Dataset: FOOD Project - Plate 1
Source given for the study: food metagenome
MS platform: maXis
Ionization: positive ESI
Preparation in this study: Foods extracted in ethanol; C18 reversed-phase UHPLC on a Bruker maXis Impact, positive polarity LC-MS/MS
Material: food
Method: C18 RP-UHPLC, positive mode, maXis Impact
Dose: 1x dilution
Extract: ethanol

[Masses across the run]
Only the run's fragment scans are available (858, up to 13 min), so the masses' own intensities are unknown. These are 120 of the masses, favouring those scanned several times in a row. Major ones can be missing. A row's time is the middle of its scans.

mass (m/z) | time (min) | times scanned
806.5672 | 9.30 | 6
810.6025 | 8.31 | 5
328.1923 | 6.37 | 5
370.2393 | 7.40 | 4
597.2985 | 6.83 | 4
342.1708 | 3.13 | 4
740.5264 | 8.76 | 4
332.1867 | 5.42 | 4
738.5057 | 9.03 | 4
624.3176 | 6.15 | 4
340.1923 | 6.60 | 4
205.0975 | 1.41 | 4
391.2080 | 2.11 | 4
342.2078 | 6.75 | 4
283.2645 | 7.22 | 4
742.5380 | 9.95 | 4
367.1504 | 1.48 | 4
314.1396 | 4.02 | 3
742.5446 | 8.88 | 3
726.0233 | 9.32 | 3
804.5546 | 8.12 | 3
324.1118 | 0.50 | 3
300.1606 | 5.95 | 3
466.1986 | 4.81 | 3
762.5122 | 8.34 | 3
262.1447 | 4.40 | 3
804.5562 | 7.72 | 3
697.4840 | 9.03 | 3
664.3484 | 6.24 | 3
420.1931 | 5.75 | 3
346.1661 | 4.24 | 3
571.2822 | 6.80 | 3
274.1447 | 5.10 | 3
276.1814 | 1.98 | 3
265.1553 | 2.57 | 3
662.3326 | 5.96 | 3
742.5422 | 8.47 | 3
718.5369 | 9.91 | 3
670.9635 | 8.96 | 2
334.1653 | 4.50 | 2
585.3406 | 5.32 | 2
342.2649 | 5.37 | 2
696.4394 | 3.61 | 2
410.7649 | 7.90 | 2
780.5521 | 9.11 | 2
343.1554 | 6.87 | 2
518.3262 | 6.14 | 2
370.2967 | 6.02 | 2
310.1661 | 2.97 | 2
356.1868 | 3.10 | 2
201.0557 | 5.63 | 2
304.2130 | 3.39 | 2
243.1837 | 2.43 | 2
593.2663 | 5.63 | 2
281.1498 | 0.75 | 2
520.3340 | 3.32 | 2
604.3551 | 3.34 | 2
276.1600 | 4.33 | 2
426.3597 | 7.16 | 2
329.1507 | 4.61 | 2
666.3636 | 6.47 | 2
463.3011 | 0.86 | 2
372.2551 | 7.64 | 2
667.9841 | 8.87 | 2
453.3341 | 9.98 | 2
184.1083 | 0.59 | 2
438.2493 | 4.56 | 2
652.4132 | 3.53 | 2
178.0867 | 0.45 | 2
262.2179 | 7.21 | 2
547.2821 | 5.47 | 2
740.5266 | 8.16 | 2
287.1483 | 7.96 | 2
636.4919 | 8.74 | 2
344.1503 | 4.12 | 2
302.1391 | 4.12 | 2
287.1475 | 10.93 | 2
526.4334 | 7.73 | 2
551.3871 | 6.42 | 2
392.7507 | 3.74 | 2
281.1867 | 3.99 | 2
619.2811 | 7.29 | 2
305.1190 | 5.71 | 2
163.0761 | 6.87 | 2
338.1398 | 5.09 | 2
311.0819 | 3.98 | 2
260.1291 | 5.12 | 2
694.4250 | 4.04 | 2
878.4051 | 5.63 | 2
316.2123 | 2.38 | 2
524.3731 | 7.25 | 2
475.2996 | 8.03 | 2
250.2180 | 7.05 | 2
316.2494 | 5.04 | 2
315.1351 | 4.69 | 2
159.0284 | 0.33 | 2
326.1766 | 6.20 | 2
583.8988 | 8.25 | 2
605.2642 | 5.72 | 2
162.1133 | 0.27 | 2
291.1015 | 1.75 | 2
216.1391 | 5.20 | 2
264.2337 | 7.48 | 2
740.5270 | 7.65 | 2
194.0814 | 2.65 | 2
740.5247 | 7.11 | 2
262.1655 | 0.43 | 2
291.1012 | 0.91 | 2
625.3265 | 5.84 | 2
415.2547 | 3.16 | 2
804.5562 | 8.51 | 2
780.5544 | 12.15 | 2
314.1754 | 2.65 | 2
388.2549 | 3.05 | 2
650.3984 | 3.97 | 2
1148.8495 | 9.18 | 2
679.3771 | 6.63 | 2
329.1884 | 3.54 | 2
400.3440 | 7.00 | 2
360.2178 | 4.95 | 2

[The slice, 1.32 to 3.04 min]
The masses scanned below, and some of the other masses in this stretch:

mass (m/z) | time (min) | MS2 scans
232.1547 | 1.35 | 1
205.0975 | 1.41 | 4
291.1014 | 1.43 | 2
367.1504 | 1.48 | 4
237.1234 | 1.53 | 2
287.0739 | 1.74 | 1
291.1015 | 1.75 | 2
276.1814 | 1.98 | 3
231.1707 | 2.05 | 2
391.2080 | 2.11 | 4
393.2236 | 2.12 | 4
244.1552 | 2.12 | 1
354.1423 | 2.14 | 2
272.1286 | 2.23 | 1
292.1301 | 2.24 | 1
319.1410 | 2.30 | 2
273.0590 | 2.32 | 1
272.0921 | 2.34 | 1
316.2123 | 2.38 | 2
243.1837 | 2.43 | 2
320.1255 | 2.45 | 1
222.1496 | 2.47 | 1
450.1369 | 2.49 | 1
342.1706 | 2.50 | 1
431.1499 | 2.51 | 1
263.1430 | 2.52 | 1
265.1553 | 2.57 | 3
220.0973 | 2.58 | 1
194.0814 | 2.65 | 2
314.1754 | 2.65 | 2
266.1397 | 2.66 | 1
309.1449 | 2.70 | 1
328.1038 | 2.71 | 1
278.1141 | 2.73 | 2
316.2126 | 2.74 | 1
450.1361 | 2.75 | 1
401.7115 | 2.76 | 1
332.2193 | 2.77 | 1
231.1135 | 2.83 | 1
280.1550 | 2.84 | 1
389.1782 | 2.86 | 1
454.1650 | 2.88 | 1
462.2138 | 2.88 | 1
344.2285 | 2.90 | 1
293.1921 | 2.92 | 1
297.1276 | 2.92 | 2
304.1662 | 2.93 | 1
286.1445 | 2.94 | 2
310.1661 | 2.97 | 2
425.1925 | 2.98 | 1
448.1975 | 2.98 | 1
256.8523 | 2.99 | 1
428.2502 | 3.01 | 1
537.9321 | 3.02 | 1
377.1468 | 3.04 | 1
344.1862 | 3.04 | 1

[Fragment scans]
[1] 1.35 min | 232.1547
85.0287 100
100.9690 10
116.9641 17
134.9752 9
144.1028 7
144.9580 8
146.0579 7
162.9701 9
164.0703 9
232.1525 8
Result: Composition C11H22NO4+; not identified further.
Assigned peaks: 232.1525 precursor; 144.1028 C7H14NO2+ (loss of C4H8O2); 85.0287 C4H5O2+ (loss of C7H17NO2)

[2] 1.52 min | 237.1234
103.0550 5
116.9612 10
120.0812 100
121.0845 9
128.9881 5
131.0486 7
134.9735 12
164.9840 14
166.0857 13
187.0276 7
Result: Ion formula probably C12H17N2O3+. The call may need more than this one scan.
Assigned peaks: 166.0857 C9H12NO2+ (loss of C3H5NO); 131.0486 C9H7O+ (loss of C3H10N2O2); 120.0812 C8H10N+ (loss of C4H7NO3); 103.0550 C8H7+ (loss of C4H10N2O3)

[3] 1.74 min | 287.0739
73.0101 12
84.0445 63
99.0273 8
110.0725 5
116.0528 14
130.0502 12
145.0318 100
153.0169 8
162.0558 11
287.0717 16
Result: Fragments with one fitting formula: 130.0502 C5H8NO3+, 84.0445 C4H6NO+. Often a marker: 84.0445 (glutamate or glutamine fragment); isomers are possible. Formula candidates: C11H16ClN4OS+ 0.10. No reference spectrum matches.

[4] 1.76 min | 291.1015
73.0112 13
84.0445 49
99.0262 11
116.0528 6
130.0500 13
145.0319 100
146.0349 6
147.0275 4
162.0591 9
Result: Tentatively CC=CSCC(NC(=O)CCC(N)C(=O)O)C(=O)O (C11H18N2O5S, [M+H]+). Class: Carboxylic acids and derivatives.
Assigned peaks: 162.0591 C6H12NO2S+ (loss of C5H7NO3); 147.0275 C9H7S+; 145.0319 C6H9O2S+ (loss of C5H10N2O3); 130.0500 C5H8NO3+ (loss of C6H11NO2S); 116.0528 C5H10NS+ (loss of C6H9NO5); 99.0262 C5H7S+ (loss of C6H12N2O5); 84.0445 C4H6NO+; 73.0112 C3H5S+
Chance of each structure for C11H18N2O5S [M+H]+: CC=CSCC(NC(=O)CCC(N)C(=O)O)C(=O)O 55%; other 45%

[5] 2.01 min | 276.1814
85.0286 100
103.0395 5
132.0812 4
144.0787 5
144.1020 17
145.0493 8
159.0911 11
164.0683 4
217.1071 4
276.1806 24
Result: Level 3: CAR 6:0;O | C13H25NO5 | [M+H]+.
Assigned peaks: 276.1806 precursor; 145.0493 C6H9O4+ (loss of C7H17NO); 144.1020 C7H14NO2+ (loss of C6H12O3); 103.0395 C4H7O3+ (loss of C9H19NO2); 85.0286 C4H5O2+ (loss of C9H21NO3)

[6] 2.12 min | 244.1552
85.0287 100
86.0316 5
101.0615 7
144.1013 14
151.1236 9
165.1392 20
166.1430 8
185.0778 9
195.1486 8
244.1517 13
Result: Fragments with one fitting formula: 165.1392 C10H17N2+, 151.1236 C9H15N2+, 85.0287 C4H5O2+. Formula candidates: C12H22NO4+ 0.17. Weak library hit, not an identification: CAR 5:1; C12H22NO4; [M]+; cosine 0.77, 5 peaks.

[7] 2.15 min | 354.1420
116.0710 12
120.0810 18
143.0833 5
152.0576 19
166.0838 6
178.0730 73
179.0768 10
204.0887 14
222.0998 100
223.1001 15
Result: C14H20N5O6+; most likely C14H19N5O6 as [M+H]+. No structure assigned. Class: Purine nucleosides.
Assigned peaks: 222.0998 C9H12N5O2+ (loss of C5H8O4); 204.0887 C9H10N5O+ (loss of C5H10O5); 178.0730 C7H8N5O+ (loss of C7H12O5); 152.0576 C5H6N5O+; 120.0810 C8H10N+; 116.0710 C5H10NO2+
Chance of each structure for C14H19N5O6 [M+H]+: CC1CC(O)n2c(nc3c(ncn3C3OC(CO)C(O)C3O)c2=O)N1 28%; O=c1[nH]cnc2c1nc(N1CCOCC1)n2C1OC(CO)C(O)C1O 14%; other 58%

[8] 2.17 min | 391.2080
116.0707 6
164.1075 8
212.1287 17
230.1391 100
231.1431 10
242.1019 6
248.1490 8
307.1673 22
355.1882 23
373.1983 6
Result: C17H31N2O8+; most likely C17H30N2O8 as [M+H]+. No structure assigned. Class: Carboxylic acids and derivatives.
Assigned peaks: 373.1983 C17H29N2O7+ (loss of H2O); 355.1882 C17H27N2O6+ (loss of 2 H2O); 307.1673 C16H23N2O4+; 248.1490 C11H22NO5+ (loss of C6H9NO3); 242.1019 C11H16NO5+ (loss of C6H15NO3); 230.1391 C11H20NO4+ (loss of C6H11NO4); 212.1287 C11H18NO3+ (loss of C6H13NO5); 164.1075 C10H14NO+; 116.0707 C5H10NO2+
Chance of each structure for C17H30N2O8 [M+H]+: CC(C)CC(NCC(=O)C(O)C(O)C(O)CO)C(=O)N1CCCC1C(=O)O (in silico) 17%; CCC(C)C(NCC(=O)C(O)C(O)C(O)CO)C(=O)N1CCCC1C(=O)O (in silico) 3%; other 80%

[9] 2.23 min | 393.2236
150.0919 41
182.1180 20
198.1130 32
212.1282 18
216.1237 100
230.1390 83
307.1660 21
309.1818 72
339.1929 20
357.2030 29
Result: C17H33N2O8+; most likely C17H32N2O8 as [M+H]+. No structure assigned. Class: Carboxylic acids and derivatives.
Assigned peaks: 357.2030 C17H29N2O6+ (loss of 2 H2O); 339.1929 C17H27N2O5+ (loss of 3 H2O); 309.1818 C16H25N2O4+; 307.1660 C16H23N2O4+; 230.1390 C11H20NO4+ (loss of C6H13NO4); 216.1237 C10H18NO4+ (loss of C7H15NO4); 212.1282 C11H18NO3+ (loss of C6H15NO5); 198.1130 C10H16NO3+ (loss of C7H17NO5); 182.1180 C10H16NO2+; 150.0919 C9H12NO+

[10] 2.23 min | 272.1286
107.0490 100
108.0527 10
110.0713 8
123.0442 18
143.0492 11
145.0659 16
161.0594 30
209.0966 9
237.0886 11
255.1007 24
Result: [M+H]+ of C16H17NO3. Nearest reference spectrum Higenamine, Oc1ccc(CC2NCCc3cc(O)c(O)cc32)cc1; the fit is partial, so an isomer is as likely. Belongs to Organoheterocyclic compounds > Isoquinolines and derivatives.
Assigned peaks: 255.1007 C16H15O3+ (loss of NH3); 209.0966 C15H13O+ (loss of CH5NO2); 161.0594 C10H9O2+ (loss of C6H9NO); 145.0659 C10H9O+ (loss of C6H9NO2); 143.0492 C10H7O+ (loss of C6H11NO2); 123.0442 C7H7O2+ (loss of C9H11NO); 107.0490 C7H7O+ (loss of C9H11NO2)

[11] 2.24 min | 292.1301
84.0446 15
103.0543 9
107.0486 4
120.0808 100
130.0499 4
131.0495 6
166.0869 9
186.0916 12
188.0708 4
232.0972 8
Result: Formula candidates: C14H18N3O4+ 0.87. If right, neutral C14H17N3O4, [M+H]+. Assuming C14H18N3O4+: peaks explained: 232.0972 C13H14NO3+, 188.0708 C11H10NO2+, 186.0916 C12H12NO+, 166.0869 C9H12NO2+, 131.0495 C9H7O+, 120.0808 C8H10N+, 103.0543 C8H7+, 84.0446 C4H6NO+. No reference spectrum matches.

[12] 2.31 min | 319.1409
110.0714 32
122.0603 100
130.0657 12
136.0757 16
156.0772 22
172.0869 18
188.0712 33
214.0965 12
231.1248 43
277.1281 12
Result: Ion formula probably C15H19N4O4+. Class: Carboxylic acids and derivatives.
Assigned peaks: 231.1248 C12H15N4O+ (loss of C3H4O3); 214.0965 C9H14N2O4+•; 188.0712 C11H10NO2+ (loss of C4H9N3O2); 172.0869 C10H10N3+ (loss of C5H9NO4); 156.0772 C6H10N3O2+ (loss of C9H9NO2); 136.0757 C8H10NO+ (loss of C7H9N3O3); 130.0657 C9H8N+ (loss of C6H11N3O4); 122.0603 C7H8NO+ (loss of C8H11N3O3); 110.0714 C5H8N3+

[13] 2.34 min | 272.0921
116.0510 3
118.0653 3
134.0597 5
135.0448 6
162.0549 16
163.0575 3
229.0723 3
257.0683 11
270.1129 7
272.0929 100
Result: C15H14NO4+; most likely C15H13NO4 as [M+H]+. No structure assigned.
Assigned peaks: 272.0929 precursor; 257.0683 C14H11NO4+•; 162.0549 C9H8NO2+ (loss of C6H6O2); 135.0448 C8H7O2+ (loss of C7H7NO2); 134.0597 C8H8NO+ (loss of C7H6O3); 118.0653 C8H8N+ (loss of C7H6O4)

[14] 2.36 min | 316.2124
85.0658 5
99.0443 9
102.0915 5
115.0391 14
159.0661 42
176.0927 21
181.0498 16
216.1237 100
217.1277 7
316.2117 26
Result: Tentatively COC(=O)CCC(=O)OCCN1C(C)(C)CC(O)CC1(C)C (C16H29NO5, [M+H]+).
Assigned peaks: 316.2117 precursor; 216.1237 C10H18NO4+ (loss of C6H12O); 176.0927 C7H14NO4+ (loss of C9H16O); 159.0661 C7H11O4+ (loss of C9H19NO); 115.0391 C5H7O3+; 102.0915 C5H12NO+; 99.0443 C5H7O2+; 85.0658 C5H9O+
Chance of each structure for C16H29NO5 [M+H]+: COC(=O)CCC(=O)OCCN1C(C)(C)CC(O)CC1(C)C 63%; C=C(CC(=O)OC)OOCCN1C(C)(C)CC(O)CC1(C)C 6%; COC(=O)CCC(=O)OCCN1C(C)(C)CCC(O)C1(C)C 3%; other 28%

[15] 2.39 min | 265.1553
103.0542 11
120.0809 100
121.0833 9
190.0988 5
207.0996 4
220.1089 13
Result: Tentatively Phenylalanylvaline, CC(C)C(NC(=O)C(N)Cc1ccccc1)C(=O)O or a related isomer (C14H20N2O3, [M+H]+). Class: Carboxylic acids and derivatives.
Assigned peaks: 220.1089 C13H16O3+•; 120.0809 C8H10N+ (loss of C6H11NO3); 103.0542 C8H7+ (loss of C6H14N2O3)

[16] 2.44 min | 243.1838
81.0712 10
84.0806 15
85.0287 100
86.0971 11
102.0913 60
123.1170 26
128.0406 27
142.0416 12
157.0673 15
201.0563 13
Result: Fragments with one fitting formula: 123.1170 C9H15+, 86.0971 C5H12N+, 84.0806 C5H10N+. Formula: undetermined. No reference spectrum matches.

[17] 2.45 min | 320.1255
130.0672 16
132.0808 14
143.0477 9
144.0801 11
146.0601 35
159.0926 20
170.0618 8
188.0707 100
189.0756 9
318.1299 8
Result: Tentatively aspartyltryptophan, NC(CC(=O)O)C(=O)NC(Cc1c[nH]c2ccccc12)C(=O)O or a related isomer (C15H17N3O5, [M+H]+). Class: Carboxylic acids and derivatives.
Assigned peaks: 188.0707 C11H10NO2+ (loss of C4H8N2O3); 159.0926 C10H11N2+ (loss of C5H7NO5); 146.0601 C9H8NO+ (loss of C6H10N2O4); 144.0801 C10H10N+ (loss of C5H8N2O5); 132.0808 C9H10N+ (loss of C6H8N2O5)

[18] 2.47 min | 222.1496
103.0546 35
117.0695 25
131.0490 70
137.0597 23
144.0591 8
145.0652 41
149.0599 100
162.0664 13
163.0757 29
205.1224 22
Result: Composition C13H20NO2+; not identified further. Class: Tetrahydroisoquinolines.
Assigned peaks: 205.1224 C13H17O2+ (loss of NH3); 163.0757 C10H11O2+ (loss of C3H9N); 149.0599 C9H9O2+ (loss of C4H11N); 145.0652 C10H9O+; 137.0597 C8H9O2+ (loss of C5H11N); 117.0695 C9H9+ (loss of C4H11NO2); 103.0546 C8H7+ (loss of C5H13NO2)

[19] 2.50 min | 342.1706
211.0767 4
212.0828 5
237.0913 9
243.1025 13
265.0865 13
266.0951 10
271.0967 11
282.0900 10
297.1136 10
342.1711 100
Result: Composition C20H24NO4+; not identified further.
Assigned peaks: 342.1711 precursor; 297.1136 C18H17O4+ (loss of C2H7N); 282.0900 C17H14O4+•; 271.0967 C16H15O4+ (loss of C4H9N); 266.0951 C17H14O3+•; 265.0865 C17H13O3+; 243.1025 C15H15O3+ (loss of C5H9NO); 237.0913 C16H13O2+ (loss of C4H11NO2); 212.0828 C14H12O2+•; 211.0767 C14H11O2+ (loss of C6H13NO2)

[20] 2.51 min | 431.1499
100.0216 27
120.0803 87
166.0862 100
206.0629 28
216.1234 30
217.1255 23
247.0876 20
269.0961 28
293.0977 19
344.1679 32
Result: Mass differences fit C6H10O5 to 269.0961. Fragments with one fitting formula: 120.0803 C8H10N+. Often a marker: 120.0803 (phenylalanine immonium); isomers are possible. Formula: undetermined. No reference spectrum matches.

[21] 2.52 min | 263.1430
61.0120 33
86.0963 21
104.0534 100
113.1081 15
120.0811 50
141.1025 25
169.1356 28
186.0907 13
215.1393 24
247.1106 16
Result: [M+H]+ of C11H22N2O3S; probably Met-Leu, CSCCC(N)C(=O)NC(CC(C)C)C(=O)O or a near isomer. Class: Carboxylic acids and derivatives.
Assigned peaks: 247.1106 C10H19N2O3S+ (loss of CH4); 215.1393 C10H19N2O3+ (loss of CH4S); 141.1025 C7H13N2O+ (loss of C4H10O2S); 120.0811 C8H10N+; 113.1081 C6H13N2+ (loss of C5H10O3S); 104.0534 C4H10NS+ (loss of C7H13NO3); 86.0963 C5H12N+ (loss of C6H11NO3S)

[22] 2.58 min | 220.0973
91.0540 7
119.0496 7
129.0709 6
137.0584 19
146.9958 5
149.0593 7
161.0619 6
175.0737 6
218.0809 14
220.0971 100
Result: Composition C12H14NO3+; not identified further.

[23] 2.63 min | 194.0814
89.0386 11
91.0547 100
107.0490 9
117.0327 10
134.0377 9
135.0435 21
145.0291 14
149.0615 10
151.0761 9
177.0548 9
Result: Composition C10H12NO3+; not identified further.
Assigned peaks: 177.0548 C10H9O3+ (loss of NH3); 151.0761 C9H11O2+ (loss of HNCO); 145.0291 C9H5O2+; 135.0435 C8H7O2+ (loss of C2H5NO); 117.0327 C8H5O+ (loss of C2H7NO2); 107.0490 C7H7O+ (loss of C3H5NO2); 91.0547 C7H7+ (loss of C3H5NO3); 89.0386 C7H5+ (loss of C3H7NO3)

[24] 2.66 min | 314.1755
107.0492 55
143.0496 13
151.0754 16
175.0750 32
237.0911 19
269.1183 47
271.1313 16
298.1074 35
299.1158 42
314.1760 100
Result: C19H24NO3+; most likely C19H24NO3 as [M]+. No structure assigned.
Assigned peaks: 314.1760 precursor; 269.1183 C17H17O3+ (loss of C2H7N); 237.0911 C16H13O2+; 175.0750 C11H11O2+ (loss of C8H13NO); 151.0754 C9H11O2+ (loss of C10H13NO); 143.0496 C10H7O+ (loss of C9H17NO2); 107.0492 C7H7O+

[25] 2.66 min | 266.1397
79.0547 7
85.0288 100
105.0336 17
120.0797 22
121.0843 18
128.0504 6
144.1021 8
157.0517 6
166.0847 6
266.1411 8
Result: Composition C14H20NO4+; not identified further. Class: Benzene and substituted derivatives.
Assigned peaks: 266.1411 precursor; 144.1021 C7H14NO2+ (loss of C7H6O2); 128.0504 C9H6N+; 105.0336 C7H5O+ (loss of C7H15NO3); 85.0288 C4H5O2+ (loss of C10H15NO2); 79.0547 C6H7+ (loss of C8H13NO4)

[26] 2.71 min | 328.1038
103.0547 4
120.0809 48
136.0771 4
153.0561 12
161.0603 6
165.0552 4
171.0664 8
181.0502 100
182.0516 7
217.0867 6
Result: Ion formula probably C14H18NO8+.
Assigned peaks: 217.0867 C13H13O3+ (loss of CH5NO5); 181.0502 C9H9O4+ (loss of C5H9NO4); 171.0664 C8H11O4+ (loss of C6H7NO4); 161.0603 C10H9O2+ (loss of C4H9NO6); 120.0809 C8H10N+; 103.0547 C8H7+

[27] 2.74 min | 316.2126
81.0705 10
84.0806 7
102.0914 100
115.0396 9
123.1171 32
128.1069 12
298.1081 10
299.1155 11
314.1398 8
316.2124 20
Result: C16H30NO5+; most likely C16H29NO5 as [M+H]+. No structure assigned. Class: Fatty Acyls.
Assigned peaks: 316.2124 precursor; 128.1069 C7H14NO+ (loss of C9H16O4); 123.1171 C9H15+ (loss of C7H15NO5); 115.0396 C5H7O3+; 102.0914 C5H12NO+; 84.0806 C5H10N+; 81.0705 C6H9+
Chance of each structure for C16H29NO5 [M+H]+: COC(=O)CCC(=O)OCCN1C(C)(C)CC(O)CC1(C)C 11%; CC1(C)CC(OC(=O)CCCC(=O)O)CC(C)(C)N1CCO (in silico) 3%; COC(=O)CCC(=O)OC1CC(C)(C)N(CCO)C(C)(C)C1 (in silico) 3%; other 83%

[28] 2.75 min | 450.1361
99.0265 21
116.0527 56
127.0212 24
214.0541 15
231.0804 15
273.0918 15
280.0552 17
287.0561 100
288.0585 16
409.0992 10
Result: Tentatively CC=CSCC(NC(=O)CCC(N)C(=O)O)C(=O)NC(CS(=O)C=CC)C(=O)O or a related isomer (C17H27N3O7S2, [M+H]+).
Assigned peaks: 409.0992 C14H23N3O7S2+•; 287.0561 C16H15OS2+; 273.0918 C11H17N2O4S+ (loss of C6H11NO3S); 214.0541 C9H12NO3S+; 127.0212 C6H7OS+; 116.0527 C5H10NS+; 99.0265 C5H7S+

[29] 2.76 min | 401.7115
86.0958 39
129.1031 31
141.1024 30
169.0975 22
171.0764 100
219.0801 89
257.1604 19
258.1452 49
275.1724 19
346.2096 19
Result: Fragments with one fitting formula: 171.0764 C7H11N2O3+, 129.1031 C6H13N2O+, 86.0958 C5H12N+. Often a marker: 86.0958 (leucine or isoleucine immonium); isomers are possible. Formula: undetermined. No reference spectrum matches.

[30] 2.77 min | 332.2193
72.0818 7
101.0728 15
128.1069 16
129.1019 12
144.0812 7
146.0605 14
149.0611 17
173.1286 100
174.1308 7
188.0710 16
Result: C15H30N3O5+; most likely C15H29N3O5 as [M+H]+. No structure assigned.
Assigned peaks: 173.1286 C8H17N2O2+ (loss of C7H13NO3); 149.0611 C9H9O2+; 146.0605 C9H8NO+; 144.0812 C10H10N+; 129.1019 C6H13N2O+; 128.1069 C7H14NO+; 72.0818 C4H10N+
Chance of each structure for C15H29N3O5 [M+H]+: Thr-Val-Leu, CC(C)CC(NC(=O)C(NC(=O)C(N)C(C)O)C(C)C)C(=O)O 13%; Thr-Val-Ile, CCC(C)C(NC(=O)C(NC(=O)C(N)C(C)O)C(C)C)C(=O)O 7%; other 80%

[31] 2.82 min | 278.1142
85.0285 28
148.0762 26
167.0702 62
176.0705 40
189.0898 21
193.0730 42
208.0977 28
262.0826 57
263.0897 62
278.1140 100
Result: Tentatively COc1cc(C=C2C(=O)NC(=N)N2C)cc(OC)c1O (C13H15N3O4, [M+H]+).
Assigned peaks: 278.1140 precursor; 263.0897 C12H13N3O4+•; 262.0826 C12H12N3O4+ (loss of CH4); 208.0977 C11H14NO3+ (loss of C2H2N2O); 193.0730 C10H11NO3+•; 189.0898 C10H11N3O+•; 176.0705 C10H10NO2+ (loss of C3H6N2O2); 167.0702 C9H11O3+ (loss of C4H5N3O); 148.0762 C9H10NO+ (loss of C4H6N2O3); 85.0285 C4H5O2+ (loss of C9H11N3O2)
Chance of each structure for C13H15N3O4 [M+H]+: COc1cc(C=C2C(=O)NC(=N)N2C)cc(OC)c1O 52%; other 48%

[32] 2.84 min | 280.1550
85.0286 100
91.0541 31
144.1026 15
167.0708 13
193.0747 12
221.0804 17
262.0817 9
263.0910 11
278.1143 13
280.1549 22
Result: Composition C15H22NO4+; not identified further.
Assigned peaks: 280.1549 precursor; 221.0804 C12H13O4+ (loss of C3H9N); 193.0747 C10H11NO3+•; 167.0708 C9H11O3+ (loss of C6H11NO); 144.1026 C7H14NO2+ (loss of C8H8O2); 91.0541 C7H7+ (loss of C8H15NO4); 85.0286 C4H5O2+ (loss of C11H17NO2)

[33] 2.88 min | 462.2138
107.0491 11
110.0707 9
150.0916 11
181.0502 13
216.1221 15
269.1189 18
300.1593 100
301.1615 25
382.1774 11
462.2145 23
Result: Mass differences fit C6H10O5 to 300.1593. Formula: undetermined. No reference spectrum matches.

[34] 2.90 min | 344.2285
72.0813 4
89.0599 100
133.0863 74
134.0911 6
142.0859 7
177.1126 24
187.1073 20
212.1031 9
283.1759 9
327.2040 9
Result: heptaethylene glycol, OCCOCCOCCOCCOCCOCCOCCO; C14H30O8, [M+NH4]+. No standard was run. Class: Organooxygen compounds.
Assigned peaks: 327.2040 C14H31O8+ (loss of NH3); 283.1759 C12H27O7+ (piece *OCCOCCOCCOCCOCCOCCO); 177.1126 C8H17O4+ (piece *CCOCCOCCOCCO); 133.0863 C6H13O3+ (piece *CCOCCOCCO); 89.0599 C4H9O2+ (piece *CCOCCO)
Chance of each structure for C14H30O8 [M+NH4]+: heptaethylene glycol, OCCOCCOCCOCCOCCOCCOCCO 92%; other 8%

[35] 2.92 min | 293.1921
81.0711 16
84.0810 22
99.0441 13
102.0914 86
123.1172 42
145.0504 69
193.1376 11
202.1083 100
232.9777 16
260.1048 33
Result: Fragments with one fitting formula: 123.1172 C9H15+, 84.0810 C5H10N+, 81.0711 C6H9+. Often a marker: 84.0810 (lysine or pipecolate immonium); isomers are possible. Formula: undetermined. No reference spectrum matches.

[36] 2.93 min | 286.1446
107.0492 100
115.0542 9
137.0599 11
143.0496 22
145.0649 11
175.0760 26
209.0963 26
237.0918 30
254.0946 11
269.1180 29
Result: Putatively Coclaurine (C17H19NO3, [M+H]+): COc1cc2c(cc1O)C(Cc1ccc(O)cc1)NCC2. Belongs to Organoheterocyclic compounds > Isoquinolines and derivatives.
Assigned peaks: 269.1180 C17H17O3+ (loss of NH3); 254.0946 C16H14O3+•; 237.0918 C16H13O2+; 209.0963 C15H13O+ (loss of C2H7NO2); 175.0760 C11H11O2+ (loss of C6H9NO); 145.0649 C10H9O+ (loss of C7H11NO2); 143.0496 C10H7O+ (loss of C7H13NO2); 137.0599 C8H9O2+ (loss of C9H11NO); 115.0542 C9H7+ (loss of C8H13NO3); 107.0492 C7H7O+ hydroxybenzyl

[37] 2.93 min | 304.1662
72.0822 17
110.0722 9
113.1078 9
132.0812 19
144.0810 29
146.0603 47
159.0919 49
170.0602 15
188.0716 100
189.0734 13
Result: Tentatively Val-trp, CC(C)C(N)C(=O)NC(Cc1c[nH]c2ccccc12)C(=O)O or a related isomer (C16H21N3O3, [M+H]+). Class: Carboxylic acids and derivatives.
Assigned peaks: 188.0716 C11H10NO2+ (loss of C5H12N2O); 170.0602 C11H8NO+ (loss of C5H14N2O2); 159.0919 C10H11N2+ (loss of C6H11NO3); 146.0603 C9H8NO+ (loss of C7H14N2O2); 144.0810 C10H10N+ (loss of C6H12N2O3); 132.0812 C9H10N+ (loss of C7H12N2O3); 113.1078 C6H13N2+ (loss of C10H9NO3); 110.0722 C5H8N3+ (loss of C11H14O3)

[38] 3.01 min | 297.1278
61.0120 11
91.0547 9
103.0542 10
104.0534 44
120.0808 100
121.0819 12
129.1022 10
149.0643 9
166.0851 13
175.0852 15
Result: [M+H]+ of C14H20N2O3S; probably H-Met-Phe-OH, CSCCC(N)C(=O)NC(Cc1ccccc1)C(=O)O or a near isomer. Class: Carboxylic acids and derivatives.
Assigned peaks: 149.0643 C6H13O2S+ (loss of C8H8N2O); 129.1022 C6H13N2O+ (loss of C8H8O2S); 120.0808 C8H10N+ (loss of C6H11NO3S); 104.0534 C4H10NS+ (loss of C10H11NO3); 103.0542 C8H7+ (loss of C6H14N2O3S); 91.0547 C7H7+

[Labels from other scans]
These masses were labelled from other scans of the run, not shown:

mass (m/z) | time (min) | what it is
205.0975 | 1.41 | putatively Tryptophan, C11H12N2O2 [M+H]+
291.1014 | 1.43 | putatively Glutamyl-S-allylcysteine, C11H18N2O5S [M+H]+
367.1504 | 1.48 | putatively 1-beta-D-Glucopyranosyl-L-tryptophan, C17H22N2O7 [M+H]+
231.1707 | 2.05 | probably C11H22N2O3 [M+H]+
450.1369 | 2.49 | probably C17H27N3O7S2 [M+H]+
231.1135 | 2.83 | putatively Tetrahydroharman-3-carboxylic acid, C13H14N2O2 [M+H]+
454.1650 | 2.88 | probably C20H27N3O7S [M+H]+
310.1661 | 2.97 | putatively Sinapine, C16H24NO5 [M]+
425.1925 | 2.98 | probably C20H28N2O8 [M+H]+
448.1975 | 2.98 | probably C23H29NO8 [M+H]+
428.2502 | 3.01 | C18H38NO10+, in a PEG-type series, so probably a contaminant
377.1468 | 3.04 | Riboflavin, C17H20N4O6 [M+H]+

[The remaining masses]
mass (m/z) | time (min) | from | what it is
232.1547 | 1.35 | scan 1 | C11H22NO4+
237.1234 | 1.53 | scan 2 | tentatively C12H17N2O3+
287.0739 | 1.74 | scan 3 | unknown
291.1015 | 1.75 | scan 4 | tentatively CC=CSCC(NC(=O)CCC(N)C(=O)O)C(=O)O, C11H18N2O5S [M+H]+
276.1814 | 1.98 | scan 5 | CAR 6:0;O, C13H25NO5 [M+H]+
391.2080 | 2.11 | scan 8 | probably C17H30N2O8 [M+H]+
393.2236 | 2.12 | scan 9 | probably C17H32N2O8 [M+H]+
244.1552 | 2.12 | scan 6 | unknown
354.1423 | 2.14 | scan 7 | probably C14H19N5O6 [M+H]+
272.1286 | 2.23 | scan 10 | tentatively Higenamine or an isomer, C16H17NO3 [M+H]+
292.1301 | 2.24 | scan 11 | unknown
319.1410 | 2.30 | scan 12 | tentatively C15H19N4O4+
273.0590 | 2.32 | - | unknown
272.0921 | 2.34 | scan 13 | probably C15H13NO4 [M+H]+
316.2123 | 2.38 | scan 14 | tentatively COC(=O)CCC(=O)OCCN1C(C)(C)CC(O)CC1(C)C, C16H29NO5 [M+H]+, usually a lab contaminant
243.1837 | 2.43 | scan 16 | unknown
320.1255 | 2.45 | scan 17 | tentatively aspartyltryptophan or an isomer, C15H17N3O5 [M+H]+
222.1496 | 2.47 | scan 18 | C13H20NO2+
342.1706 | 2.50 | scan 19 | C20H24NO4+
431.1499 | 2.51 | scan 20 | unknown
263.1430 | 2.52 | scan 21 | likely Met-Leu or an isomer, C11H22N2O3S [M+H]+
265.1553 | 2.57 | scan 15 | tentatively Phenylalanylvaline or an isomer, C14H20N2O3 [M+H]+
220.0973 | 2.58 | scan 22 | probably C12H14NO3+
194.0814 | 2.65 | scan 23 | C10H12NO3+
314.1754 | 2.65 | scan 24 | probably C19H24NO3 [M]+
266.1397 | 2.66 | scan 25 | C14H20NO4+
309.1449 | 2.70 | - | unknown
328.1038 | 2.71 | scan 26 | tentatively C14H18NO8+
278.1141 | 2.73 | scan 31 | tentatively COc1cc(C=C2C(=O)NC(=N)N2C)cc(OC)c1O, C13H15N3O4 [M+H]+
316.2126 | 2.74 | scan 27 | probably C16H29NO5 [M+H]+
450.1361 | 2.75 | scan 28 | tentatively CC=CSCC(NC(=O)CCC(N)C(=O)O)C(=O)NC(CS(=O)C=CC)C(=O)O or an isomer, C17H27N3O7S2 [M+H]+
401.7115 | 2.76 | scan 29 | unknown
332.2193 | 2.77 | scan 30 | probably C15H29N3O5 [M+H]+
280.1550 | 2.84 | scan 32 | C15H22NO4+
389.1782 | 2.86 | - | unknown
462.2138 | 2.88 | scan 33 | unknown
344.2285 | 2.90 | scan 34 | heptaethylene glycol, C14H30O8 [M+NH4]+, usually a lab contaminant
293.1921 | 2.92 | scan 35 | unknown
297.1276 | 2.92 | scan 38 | likely H-Met-Phe-OH or an isomer, C14H20N2O3S [M+H]+
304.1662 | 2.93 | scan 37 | tentatively Val-trp or an isomer, C16H21N3O3 [M+H]+
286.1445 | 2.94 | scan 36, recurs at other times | putatively Coclaurine, C17H19NO3 [M+H]+ (perhaps background, or a peak's tail)
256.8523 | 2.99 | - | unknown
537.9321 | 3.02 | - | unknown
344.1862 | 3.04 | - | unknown